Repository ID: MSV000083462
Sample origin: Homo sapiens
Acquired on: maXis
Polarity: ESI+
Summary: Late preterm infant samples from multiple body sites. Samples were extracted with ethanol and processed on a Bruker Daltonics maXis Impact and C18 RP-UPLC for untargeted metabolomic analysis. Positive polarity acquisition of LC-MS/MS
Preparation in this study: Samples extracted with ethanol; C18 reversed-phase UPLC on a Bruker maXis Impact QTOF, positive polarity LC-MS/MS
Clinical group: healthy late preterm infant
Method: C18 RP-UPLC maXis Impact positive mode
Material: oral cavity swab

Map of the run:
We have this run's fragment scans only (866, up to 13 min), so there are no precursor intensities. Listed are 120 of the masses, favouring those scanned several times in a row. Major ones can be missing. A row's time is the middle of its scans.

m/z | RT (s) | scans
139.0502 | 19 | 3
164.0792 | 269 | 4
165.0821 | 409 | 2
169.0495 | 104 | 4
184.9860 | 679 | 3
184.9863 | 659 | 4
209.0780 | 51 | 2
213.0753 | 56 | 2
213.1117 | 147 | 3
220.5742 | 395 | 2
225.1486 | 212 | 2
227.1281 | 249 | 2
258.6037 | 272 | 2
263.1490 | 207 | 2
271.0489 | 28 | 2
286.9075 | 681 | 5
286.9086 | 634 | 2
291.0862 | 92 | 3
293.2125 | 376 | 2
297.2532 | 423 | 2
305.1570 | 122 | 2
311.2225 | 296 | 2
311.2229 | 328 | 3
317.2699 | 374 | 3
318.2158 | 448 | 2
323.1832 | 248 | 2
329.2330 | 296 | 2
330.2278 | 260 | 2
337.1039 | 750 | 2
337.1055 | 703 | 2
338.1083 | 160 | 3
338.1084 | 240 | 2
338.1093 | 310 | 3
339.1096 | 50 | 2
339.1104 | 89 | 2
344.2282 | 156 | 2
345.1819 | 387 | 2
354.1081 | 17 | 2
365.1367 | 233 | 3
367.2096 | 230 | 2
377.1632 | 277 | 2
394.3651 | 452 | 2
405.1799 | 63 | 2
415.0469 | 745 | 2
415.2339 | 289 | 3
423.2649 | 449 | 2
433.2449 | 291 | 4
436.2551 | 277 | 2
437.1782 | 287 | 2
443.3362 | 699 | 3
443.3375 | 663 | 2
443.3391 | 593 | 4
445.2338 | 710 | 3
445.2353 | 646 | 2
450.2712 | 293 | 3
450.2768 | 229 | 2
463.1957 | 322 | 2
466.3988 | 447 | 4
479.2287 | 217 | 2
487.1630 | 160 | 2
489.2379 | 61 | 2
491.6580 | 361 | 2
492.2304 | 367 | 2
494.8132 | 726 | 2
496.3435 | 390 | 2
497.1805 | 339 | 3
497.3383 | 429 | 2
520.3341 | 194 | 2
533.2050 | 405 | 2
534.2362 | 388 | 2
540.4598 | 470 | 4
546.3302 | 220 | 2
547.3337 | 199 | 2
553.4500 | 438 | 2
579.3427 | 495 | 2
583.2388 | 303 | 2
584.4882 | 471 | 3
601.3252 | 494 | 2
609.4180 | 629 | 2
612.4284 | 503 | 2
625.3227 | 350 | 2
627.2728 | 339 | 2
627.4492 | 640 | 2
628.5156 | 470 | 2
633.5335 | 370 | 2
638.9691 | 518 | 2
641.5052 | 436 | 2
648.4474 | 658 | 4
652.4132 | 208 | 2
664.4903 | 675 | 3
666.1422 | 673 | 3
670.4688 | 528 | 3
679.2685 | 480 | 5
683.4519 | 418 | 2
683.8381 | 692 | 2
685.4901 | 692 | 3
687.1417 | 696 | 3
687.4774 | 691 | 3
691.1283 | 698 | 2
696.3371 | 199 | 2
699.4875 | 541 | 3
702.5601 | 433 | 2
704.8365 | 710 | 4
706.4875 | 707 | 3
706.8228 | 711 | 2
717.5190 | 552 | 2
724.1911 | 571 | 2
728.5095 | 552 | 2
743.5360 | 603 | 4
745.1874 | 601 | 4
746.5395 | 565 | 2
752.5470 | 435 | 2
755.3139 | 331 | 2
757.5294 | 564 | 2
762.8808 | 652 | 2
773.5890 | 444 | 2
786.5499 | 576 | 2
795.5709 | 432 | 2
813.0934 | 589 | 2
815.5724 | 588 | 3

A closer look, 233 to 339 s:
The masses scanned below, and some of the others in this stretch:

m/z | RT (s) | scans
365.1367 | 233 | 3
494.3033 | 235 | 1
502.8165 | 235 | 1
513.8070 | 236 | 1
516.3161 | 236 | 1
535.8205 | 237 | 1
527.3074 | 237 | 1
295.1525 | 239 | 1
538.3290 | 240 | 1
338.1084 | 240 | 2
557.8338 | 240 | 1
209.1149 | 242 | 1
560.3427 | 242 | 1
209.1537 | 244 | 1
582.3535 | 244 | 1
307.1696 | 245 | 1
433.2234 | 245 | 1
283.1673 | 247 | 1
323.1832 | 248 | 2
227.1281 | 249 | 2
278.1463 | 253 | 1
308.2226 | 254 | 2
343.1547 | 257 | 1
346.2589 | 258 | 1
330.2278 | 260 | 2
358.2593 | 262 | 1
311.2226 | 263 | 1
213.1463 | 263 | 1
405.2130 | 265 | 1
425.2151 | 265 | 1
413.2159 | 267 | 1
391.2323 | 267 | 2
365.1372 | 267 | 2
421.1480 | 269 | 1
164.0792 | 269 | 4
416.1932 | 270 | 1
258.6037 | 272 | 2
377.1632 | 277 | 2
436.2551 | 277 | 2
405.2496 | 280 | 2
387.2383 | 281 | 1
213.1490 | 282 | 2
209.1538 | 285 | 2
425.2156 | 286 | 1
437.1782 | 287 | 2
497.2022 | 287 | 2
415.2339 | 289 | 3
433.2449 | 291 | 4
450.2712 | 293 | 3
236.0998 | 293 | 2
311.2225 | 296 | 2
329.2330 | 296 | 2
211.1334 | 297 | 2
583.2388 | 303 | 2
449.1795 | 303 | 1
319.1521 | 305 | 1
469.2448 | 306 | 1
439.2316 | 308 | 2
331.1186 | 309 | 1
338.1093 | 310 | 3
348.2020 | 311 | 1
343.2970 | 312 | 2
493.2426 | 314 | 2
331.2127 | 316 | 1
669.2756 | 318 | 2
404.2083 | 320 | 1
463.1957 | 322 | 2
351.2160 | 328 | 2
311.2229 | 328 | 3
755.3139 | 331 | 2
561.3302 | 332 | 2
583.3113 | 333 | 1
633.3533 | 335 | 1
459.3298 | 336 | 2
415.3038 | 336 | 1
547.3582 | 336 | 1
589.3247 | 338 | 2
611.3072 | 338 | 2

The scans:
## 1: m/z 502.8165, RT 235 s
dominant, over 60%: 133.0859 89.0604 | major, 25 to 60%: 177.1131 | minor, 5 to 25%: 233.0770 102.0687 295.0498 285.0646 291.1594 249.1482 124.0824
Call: Low-mass fragments fit 89.0604 C4H9O2+. Often a marker: 89.0604 (polyethylene glycol unit); isomers are possible.

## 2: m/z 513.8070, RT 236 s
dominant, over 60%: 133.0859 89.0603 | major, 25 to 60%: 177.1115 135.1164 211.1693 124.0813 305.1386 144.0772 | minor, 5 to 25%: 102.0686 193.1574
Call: Low-mass fragments fit 89.0603 C4H9O2+. Often a marker: 89.0603 (polyethylene glycol unit); isomers are possible.

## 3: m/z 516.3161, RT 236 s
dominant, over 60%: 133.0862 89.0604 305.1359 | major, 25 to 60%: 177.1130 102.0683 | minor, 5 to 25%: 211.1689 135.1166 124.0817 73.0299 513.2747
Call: Tentative composition C26H46NO9+. A better scan would help confirm this.
Peak formulas, by exact mass: 73.0299 = C3H5O2+ | 89.0604 = C4H9O2+ | 133.0862 = C6H13O3+ | 135.1166 = C10H15+ | 177.1130 = C8H17O4+ | 211.1689 = C13H23O2+

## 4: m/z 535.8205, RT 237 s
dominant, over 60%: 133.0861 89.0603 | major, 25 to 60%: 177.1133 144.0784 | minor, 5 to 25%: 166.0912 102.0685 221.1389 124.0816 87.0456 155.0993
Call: Low-mass fragments fit 89.0603 C4H9O2+, 87.0456 C4H7O2+. Often a marker: 89.0603 (polyethylene glycol unit); isomers are possible.

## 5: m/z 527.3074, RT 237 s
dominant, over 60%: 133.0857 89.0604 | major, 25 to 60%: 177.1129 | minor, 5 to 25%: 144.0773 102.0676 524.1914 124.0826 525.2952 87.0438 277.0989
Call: Tentative composition C24H47O12+.
Peak formulas, by exact mass: 87.0438 = C4H7O2+ | 89.0604 = C4H9O2+ | 133.0857 = C6H13O3+ | 177.1129 = C8H17O4+

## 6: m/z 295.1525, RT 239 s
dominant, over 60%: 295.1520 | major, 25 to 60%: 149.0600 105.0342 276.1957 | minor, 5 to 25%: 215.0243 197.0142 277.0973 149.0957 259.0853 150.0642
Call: Precursor loses C6H10O4 to 149.0957.

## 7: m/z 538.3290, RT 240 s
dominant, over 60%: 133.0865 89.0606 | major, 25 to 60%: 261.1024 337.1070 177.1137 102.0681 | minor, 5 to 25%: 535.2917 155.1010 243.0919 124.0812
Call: Low-mass fragments fit 89.0606 C4H9O2+. Often a marker: 89.0606 (polyethylene glycol unit); isomers are possible.

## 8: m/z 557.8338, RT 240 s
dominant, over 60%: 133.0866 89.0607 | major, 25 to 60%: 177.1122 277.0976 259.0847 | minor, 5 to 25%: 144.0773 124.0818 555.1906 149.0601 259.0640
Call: Low-mass fragments fit 89.0607 C4H9O2+. Often a marker: 89.0607 (polyethylene glycol unit); isomers are possible.

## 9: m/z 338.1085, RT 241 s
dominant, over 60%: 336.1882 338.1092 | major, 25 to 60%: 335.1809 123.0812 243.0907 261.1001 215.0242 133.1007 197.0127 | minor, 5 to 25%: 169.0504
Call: Tentative composition C18H18NaO5+. What was isolated is the M+1 isotope of that ion.

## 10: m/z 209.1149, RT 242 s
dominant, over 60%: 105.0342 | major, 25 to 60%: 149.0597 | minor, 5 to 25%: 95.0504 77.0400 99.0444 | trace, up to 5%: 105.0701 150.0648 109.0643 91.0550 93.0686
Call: Ion C12H17O3+, likely [M+H]+ of C12H16O3; structure open. A better scan would help confirm this.
Chance of each structure for C12H16O3 [M+H]+: 27% 2-propoxyethyl benzoate, CCCOCCOC(=O)c1ccccc1 | 7% 2-propan-2-yloxyethyl benzoate, CC(C)OCCOC(=O)c1ccccc1 | 66% not listed
Peak formulas, by exact mass: 77.0400 = C6H5+ (loss of C6H12O3) | 95.0504 = C6H7O+ (loss of C6H10O2) | 99.0444 = C5H7O2+ (loss of C7H10O) | 105.0342 = C7H5O+ (loss of C5H12O2) | 149.0597 = C9H9O2+ (loss of C3H8O)

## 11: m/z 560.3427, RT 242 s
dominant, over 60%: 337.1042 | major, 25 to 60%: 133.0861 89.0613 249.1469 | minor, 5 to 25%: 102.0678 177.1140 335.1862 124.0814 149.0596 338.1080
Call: Low-mass fragments fit 89.0613 C4H9O2+. Often a marker: 89.0613 (polyethylene glycol unit); isomers are possible.

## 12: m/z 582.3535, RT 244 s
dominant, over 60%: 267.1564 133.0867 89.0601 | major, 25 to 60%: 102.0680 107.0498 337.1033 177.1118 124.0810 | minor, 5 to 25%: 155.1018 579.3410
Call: Low-mass fragments fit 89.0601 C4H9O2+. Often a marker: 89.0601 (polyethylene glycol unit); isomers are possible.

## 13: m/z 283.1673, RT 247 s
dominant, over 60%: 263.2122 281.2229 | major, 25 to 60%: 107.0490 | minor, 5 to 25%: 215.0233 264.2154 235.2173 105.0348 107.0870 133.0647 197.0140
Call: Tentative composition C19H23O2+. A better scan would help confirm this. Much of the strong signal is not assigned to this ion.

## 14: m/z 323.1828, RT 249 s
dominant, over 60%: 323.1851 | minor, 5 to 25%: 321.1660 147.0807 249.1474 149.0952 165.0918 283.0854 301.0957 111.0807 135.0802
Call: Tentative composition C18H27O5+. A better scan would help confirm this.
Peak formulas, by exact mass: 111.0807 = C7H11O+ | 135.0802 = C9H11O+ (loss of C9H16O4) | 147.0807 = C10H11O+ (loss of C8H16O4) | 149.0952 = C10H13O+ (loss of C8H14O4) | 165.0918 = C10H13O2+ (loss of C8H14O3) | 249.1474 = C15H21O3+ (loss of C3H6O2) | 323.1851 = precursor

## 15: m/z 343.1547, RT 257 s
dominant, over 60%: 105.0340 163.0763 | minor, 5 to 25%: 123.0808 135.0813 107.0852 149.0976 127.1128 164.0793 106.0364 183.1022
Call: [M+H]+ of C20H22O5; a weak lead is Di(propylene glycol) dibenzoate, CC(COCC(C)OC(=O)c1ccccc1)OC(=O)c1ccccc1 or something close to it.
Chance of each structure for C20H22O5 [M+H]+: 46% Di(propylene glycol) dibenzoate, CC(COCC(C)OC(=O)c1ccccc1)OC(=O)c1ccccc1 | 17% 3-(3-benzoyloxypropoxy)propyl benzoate, O=C(OCCCOCCCOC(=O)c1ccccc1)c1ccccc1 | 17% 2-(2-benzoyloxypropoxy)propyl benzoate, CC(COC(=O)c1ccccc1)OCC(C)OC(=O)c1ccccc1 | 7% 2-(1-benzoyloxypropan-2-yloxy)propyl benzoate, CC(COC(=O)c1ccccc1)OC(C)COC(=O)c1ccccc1 | 13% not listed
Peak formulas, by exact mass: 105.0340 = C7H5O+ | 107.0852 = C8H11+ | 123.0808 = C8H11O+ | 127.1128 = C8H15O+ | 135.0813 = C9H11O+ | 149.0976 = C10H13O+ (loss of C10H10O4) | 163.0763 = C10H11O2+ (loss of C10H12O3) | 183.1022 = C10H15O3+ (loss of C10H8O2)

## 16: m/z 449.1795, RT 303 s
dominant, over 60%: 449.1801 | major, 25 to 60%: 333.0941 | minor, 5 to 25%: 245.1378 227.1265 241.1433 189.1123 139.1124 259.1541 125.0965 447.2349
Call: Tentative composition C21H30NaO9+. A better scan would help confirm this.
Peak formulas, by exact mass: 125.0965 = C8H13O+ | 139.1124 = C9H15O+ | 189.1123 = C9H17O4+ | 333.0941 = C15H18NaO7+ (loss of C6H12O2) | 449.1801 = precursor

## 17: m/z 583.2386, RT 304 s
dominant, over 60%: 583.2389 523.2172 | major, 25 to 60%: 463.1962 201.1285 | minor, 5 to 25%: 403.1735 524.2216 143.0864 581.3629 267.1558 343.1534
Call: Tentative composition C26H40NaO13+.
Peak formulas, by exact mass: 143.0864 = C11H11+ | 201.1285 = C14H17O+ | 267.1558 = C13H24NaO4+ | 343.1534 = C18H24NaO5+ | 403.1735 = C20H28NaO7+ (loss of C6H12O6) | 583.2389 = precursor

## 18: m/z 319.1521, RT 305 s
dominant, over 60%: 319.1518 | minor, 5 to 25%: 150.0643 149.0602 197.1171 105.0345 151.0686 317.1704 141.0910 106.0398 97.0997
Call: Ion C16H24NaO5+, likely [M+Na]+ of C16H24O5; structure open.
Chance of each structure for C16H24O5 [M+Na]+: 13% 2-[2-(2-propoxyethoxy)ethoxy]ethyl benzoate, CCCOCCOCCOCCOC(=O)c1ccccc1 (in silico) | 8% 2-[2-(2-hydroxypropoxy)propoxy]propyl benzoate, CC(O)COC(C)COC(C)COC(=O)c1ccccc1 | 6% CC(CO)OCC(C)OCC(C)OC(=O)c1ccccc1 | 5% 2-[2-(2-propan-2-yloxyethoxy)ethoxy]ethyl benzoate, CC(C)OCCOCCOCCOC(=O)c1ccccc1 | 68% not listed
Peak formulas, by exact mass: 97.0997 = C7H13+ | 105.0345 = C7H5O+ | 141.0910 = C8H13O2+ (loss of C8H11NaO3) | 149.0602 = C9H9O2+ (loss of C7H15NaO3) | 319.1518 = precursor

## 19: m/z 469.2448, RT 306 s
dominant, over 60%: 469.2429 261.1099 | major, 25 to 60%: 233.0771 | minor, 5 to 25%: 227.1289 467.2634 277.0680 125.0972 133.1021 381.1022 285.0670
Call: Tentative composition C22H38NaO9+.
Peak formulas, by exact mass: 125.0972 = C8H13O+ | 133.1021 = C10H13+ | 227.1289 = C12H19O4+ | 233.0771 = C11H14NaO4+ | 261.1099 = C13H18NaO4+ | 469.2429 = precursor

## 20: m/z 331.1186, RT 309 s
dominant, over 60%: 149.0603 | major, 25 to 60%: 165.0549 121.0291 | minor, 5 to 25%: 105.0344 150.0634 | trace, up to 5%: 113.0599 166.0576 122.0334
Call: Ion C18H19O6+, likely [M+H]+ of C18H18O6; structure open. A better scan would help confirm this.
Chance of each structure for C18H18O6 [M+H]+: 15% O=C(OCCOCCOC(=O)c1ccc(O)cc1)c1ccccc1 (in silico) | 6% O=C(OCCOCCOC(=O)c1ccccc1O)c1ccccc1 (in silico) | 79% not listed
Peak formulas, by exact mass: 105.0344 = C7H5O+ | 113.0599 = C6H9O2+ | 121.0291 = C7H5O2+ | 149.0603 = C9H9O2+ (loss of C9H10O4) | 165.0549 = C9H9O3+ (loss of C9H10O3)

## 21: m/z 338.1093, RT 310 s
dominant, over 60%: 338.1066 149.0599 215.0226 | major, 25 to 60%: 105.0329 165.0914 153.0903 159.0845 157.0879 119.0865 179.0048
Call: Tentative formulas, best first: C16H20NO5S+ 0.09.

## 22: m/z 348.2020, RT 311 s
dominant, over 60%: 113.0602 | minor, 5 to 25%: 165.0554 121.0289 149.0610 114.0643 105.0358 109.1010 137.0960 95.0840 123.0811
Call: [M+NH4]+ of C16H26O7, probably Tetraethylene glycol dimethacrylate, C=C(C)C(=O)OCCOCCOCCOCCOC(=O)C(=C)C.
Chance of each structure for C16H26O7 [M+NH4]+: 73% Tetraethylene glycol dimethacrylate, C=C(C)C(=O)OCCOCCOCCOCCOC(=O)C(=C)C | 27% not listed
Peak formulas, by exact mass: 95.0840 = C7H11+ | 109.1010 = C8H13+ | 113.0602 = C6H9O2+ (piece *CCOC(=O)C(=C)C) | 121.0289 = C7H5O2+ | 123.0811 = C8H11O+ | 137.0960 = C9H13O+ | 149.0610 = C9H9O2+ | 165.0554 = C9H9O3+

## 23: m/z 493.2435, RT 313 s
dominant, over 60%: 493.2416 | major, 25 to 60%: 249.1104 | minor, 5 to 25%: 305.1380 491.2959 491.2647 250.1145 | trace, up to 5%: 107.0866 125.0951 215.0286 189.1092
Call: Ion C24H38NaO9+, likely [M+Na]+ of C24H38O9; structure open. A better scan would help confirm this.
Peak formulas, by exact mass: 107.0866 = C8H11+ | 493.2416 = precursor

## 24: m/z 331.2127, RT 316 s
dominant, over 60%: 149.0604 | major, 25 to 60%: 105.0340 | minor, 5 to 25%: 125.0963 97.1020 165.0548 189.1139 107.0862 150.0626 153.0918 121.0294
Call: Tentative formulas, best first: C17H31O6+ 0.71; C18H27N4O2+ 0.09. The first would be C17H30O6 as [M+H]+. If C17H31O6+: fragments: 189.1139 C9H17O4+, 165.0548 C9H9O3+, 153.0918 C9H13O2+, 149.0604 C9H9O2+, 125.0963 C8H13O+, 121.0294 C7H5O2+, 107.0862 C8H11+, 105.0340 C7H5O+, 97.1020 C7H13+.

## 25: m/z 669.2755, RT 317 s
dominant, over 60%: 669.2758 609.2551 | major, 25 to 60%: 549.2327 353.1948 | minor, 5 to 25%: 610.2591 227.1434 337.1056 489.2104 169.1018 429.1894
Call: Tentative composition C30H46NaO15+.
Peak formulas, by exact mass: 169.1018 = C13H13+ | 429.1894 = C22H30NaO7+ | 489.2104 = C24H34NaO9+ (loss of C6H12O6) | 669.2758 = precursor

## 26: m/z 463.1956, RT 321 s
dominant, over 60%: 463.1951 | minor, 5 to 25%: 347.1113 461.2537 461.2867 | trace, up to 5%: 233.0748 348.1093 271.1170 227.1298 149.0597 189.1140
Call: Ion C22H32NaO9+, likely [M+Na]+ of C22H32O9; structure open. A better scan would help confirm this.
Peak formulas, by exact mass: 149.0597 = C9H9O2+ | 189.1140 = C9H17O4+ | 227.1298 = C12H19O4+ | 347.1113 = C16H20NaO7+ (loss of C6H12O2) | 463.1951 = precursor

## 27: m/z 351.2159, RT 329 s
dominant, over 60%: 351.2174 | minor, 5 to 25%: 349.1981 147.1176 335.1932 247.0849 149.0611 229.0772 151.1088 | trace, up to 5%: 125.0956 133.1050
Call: Tentative composition C20H31O5+.

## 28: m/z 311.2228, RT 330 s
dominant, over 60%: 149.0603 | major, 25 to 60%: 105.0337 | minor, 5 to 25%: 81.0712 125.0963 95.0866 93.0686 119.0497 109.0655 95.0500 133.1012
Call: Tentative composition C18H31O4+.
Peak formulas, by exact mass: 81.0712 = C6H9+ | 93.0686 = C7H9+ | 95.0500 = C6H7O+ | 95.0866 = C7H11+ | 105.0337 = C7H5O+ | 109.0655 = C7H9O+ | 119.0497 = C8H7O+ | 125.0963 = C8H13O+ (loss of C10H18O3) | 133.1012 = C10H13+ (loss of C8H18O4) | 149.0603 = C9H9O2+

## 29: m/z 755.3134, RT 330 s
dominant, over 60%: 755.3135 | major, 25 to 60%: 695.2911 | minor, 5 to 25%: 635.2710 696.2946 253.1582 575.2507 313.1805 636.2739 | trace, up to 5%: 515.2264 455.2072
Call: Tentative composition C34H52NaO17+.

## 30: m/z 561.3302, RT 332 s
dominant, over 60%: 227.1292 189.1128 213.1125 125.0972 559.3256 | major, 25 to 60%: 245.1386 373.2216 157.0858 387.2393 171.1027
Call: Tentative composition C28H49O11+.
Peak formulas, by exact mass: 125.0972 = C8H13O+ | 157.0858 = C8H13O3+ | 171.1027 = C9H15O3+ | 189.1128 = C9H17O4+ | 213.1125 = C11H17O4+ | 227.1292 = C12H19O4+ | 245.1386 = C12H21O5+ | 373.2216 = C19H33O7+ (loss of C9H16O4) | 387.2393 = C20H35O7+ (loss of C8H14O4)

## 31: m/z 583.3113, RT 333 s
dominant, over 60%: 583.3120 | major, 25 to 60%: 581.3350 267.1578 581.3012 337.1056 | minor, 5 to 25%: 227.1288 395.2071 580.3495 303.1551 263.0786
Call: Ion C28H48NaO11+, likely [M+Na]+ of C28H48O11; structure open. A better scan would help confirm this.
Peak formulas, by exact mass: 227.1288 = C12H19O4+ | 263.0786 = C10H15O8+ | 303.1551 = C16H24NaO4+ | 583.3120 = precursor

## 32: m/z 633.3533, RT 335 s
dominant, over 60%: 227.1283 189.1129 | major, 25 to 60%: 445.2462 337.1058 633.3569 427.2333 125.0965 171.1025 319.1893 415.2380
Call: Tentative composition C31H53O13+.
Peak formulas, by exact mass: 125.0965 = C8H13O+ | 171.1025 = C9H15O3+ | 189.1129 = C9H17O4+ | 227.1283 = C12H19O4+ | 319.1893 = C19H27O4+ | 337.1058 = C20H17O5+ | 415.2380 = C21H35O8+ | 427.2333 = C22H35O8+ | 445.2462 = C22H37O9+ (loss of C9H16O4)

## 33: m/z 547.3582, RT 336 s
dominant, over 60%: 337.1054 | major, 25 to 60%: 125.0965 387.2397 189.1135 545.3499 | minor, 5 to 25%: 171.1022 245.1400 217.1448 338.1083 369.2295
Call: No confident match or formula.

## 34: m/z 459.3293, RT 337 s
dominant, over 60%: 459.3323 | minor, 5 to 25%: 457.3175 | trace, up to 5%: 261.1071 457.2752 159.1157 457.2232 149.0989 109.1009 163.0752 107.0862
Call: Low-mass fragments fit 107.0862 C8H11+.

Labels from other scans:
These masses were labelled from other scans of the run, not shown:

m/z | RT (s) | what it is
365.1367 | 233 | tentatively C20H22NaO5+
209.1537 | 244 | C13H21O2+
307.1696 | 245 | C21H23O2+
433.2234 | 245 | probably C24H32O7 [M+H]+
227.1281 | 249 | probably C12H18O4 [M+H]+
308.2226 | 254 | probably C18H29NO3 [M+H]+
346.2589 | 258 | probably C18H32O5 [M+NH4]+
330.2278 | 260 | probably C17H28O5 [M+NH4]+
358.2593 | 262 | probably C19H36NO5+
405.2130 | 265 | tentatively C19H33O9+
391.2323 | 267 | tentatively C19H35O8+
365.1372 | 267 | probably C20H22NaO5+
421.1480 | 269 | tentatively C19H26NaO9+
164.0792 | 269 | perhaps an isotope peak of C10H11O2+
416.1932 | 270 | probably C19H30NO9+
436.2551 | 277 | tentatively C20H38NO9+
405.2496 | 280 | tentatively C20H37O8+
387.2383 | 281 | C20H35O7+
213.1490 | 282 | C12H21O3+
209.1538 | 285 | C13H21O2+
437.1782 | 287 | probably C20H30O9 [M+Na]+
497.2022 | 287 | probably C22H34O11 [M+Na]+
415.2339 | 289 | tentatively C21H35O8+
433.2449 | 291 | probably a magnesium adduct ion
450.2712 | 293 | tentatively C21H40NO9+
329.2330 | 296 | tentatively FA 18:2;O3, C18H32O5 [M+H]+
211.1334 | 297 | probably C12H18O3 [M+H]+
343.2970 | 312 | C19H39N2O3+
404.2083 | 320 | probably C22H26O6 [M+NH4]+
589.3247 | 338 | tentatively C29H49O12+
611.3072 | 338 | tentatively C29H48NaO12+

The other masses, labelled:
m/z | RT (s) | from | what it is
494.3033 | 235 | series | probably a PEG-type polymer or detergent, in a series 44.026 Da apart in neutral mass
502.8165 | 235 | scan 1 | not assigned
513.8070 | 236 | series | probably a PEG-type polymer or detergent, in a series 44.026 Da apart in neutral mass
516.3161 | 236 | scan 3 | tentatively C26H46NO9+, in a PEG-type series, so probably a contaminant
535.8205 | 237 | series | probably a PEG-type polymer or detergent, in a series 44.026 Da apart in neutral mass
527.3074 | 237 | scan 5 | tentatively C24H47O12+
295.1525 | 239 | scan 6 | not assigned
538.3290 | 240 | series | probably a PEG-type polymer or detergent, in a series 44.026 Da apart in neutral mass
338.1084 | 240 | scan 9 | perhaps an isotope peak of C18H18NaO5+
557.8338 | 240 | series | probably a PEG-type polymer or detergent, in a series 44.026 Da apart in neutral mass
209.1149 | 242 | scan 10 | probably C12H16O3 [M+H]+
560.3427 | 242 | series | probably a PEG-type polymer or detergent, in a series 44.026 Da apart in neutral mass
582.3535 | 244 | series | probably a PEG-type polymer or detergent, in a series 44.026 Da apart in neutral mass
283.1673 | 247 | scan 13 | tentatively C19H23O2+ (the spectrum may be mixed)
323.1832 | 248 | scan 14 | tentatively C18H27O5+
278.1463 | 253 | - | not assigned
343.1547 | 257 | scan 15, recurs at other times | tentatively Di(propylene glycol) dibenzoate or an isomer, C20H22O5 [M+H]+, usually a lab contaminant (perhaps background, or a peak's tail)
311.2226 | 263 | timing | probably [M+H-H2O]+ of the molecule that gives 346.2589 (C18H32O5)
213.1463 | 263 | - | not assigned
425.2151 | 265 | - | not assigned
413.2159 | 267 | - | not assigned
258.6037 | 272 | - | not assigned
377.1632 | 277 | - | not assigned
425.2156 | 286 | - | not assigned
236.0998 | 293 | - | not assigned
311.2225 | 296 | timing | probably [M+H-H2O]+ of the molecule that gives 329.2330 (tentatively FA 18:2;O3)
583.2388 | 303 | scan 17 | tentatively C26H40NaO13+
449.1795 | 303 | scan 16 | tentatively C21H30NaO9+
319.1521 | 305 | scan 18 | probably C16H24O5 [M+Na]+
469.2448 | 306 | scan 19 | tentatively C22H38NaO9+
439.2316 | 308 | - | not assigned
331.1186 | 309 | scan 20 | probably C18H18O6 [M+H]+
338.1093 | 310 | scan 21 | not assigned
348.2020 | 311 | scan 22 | likely Tetraethylene glycol dimethacrylate, C16H26O7 [M+NH4]+, usually a lab contaminant
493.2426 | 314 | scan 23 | probably C24H38O9 [M+Na]+
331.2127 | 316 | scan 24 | not assigned
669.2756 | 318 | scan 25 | tentatively C30H46NaO15+
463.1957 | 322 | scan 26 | probably C22H32O9 [M+Na]+
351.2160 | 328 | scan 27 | tentatively C20H31O5+
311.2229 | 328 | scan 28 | tentatively C18H31O4+
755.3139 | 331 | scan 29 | tentatively C34H52NaO17+
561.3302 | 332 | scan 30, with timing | probably [M+H]+ of the molecule that gives 583.3113 (C28H48O11)
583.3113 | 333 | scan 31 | probably C28H48O11 [M+Na]+
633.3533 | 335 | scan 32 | tentatively C31H53O13+
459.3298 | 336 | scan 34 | not assigned
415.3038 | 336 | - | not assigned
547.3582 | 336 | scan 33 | not assigned

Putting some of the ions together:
- At 258 s, 2 masses probably come from one molecule, C18H32O5: 346.2589 [M+NH4]+ and 311.2226 [M+H-H2O]+.
- At 296 s, 2 masses probably come from one molecule, tentatively FA 18:2;O3 (C18H32O5): 329.2330 [M+H]+ and 311.2225 [M+H-H2O]+.
- At 333 s, 2 masses probably come from one molecule, C28H48O11: 583.3113 [M+Na]+ and 561.3302 [M+H]+.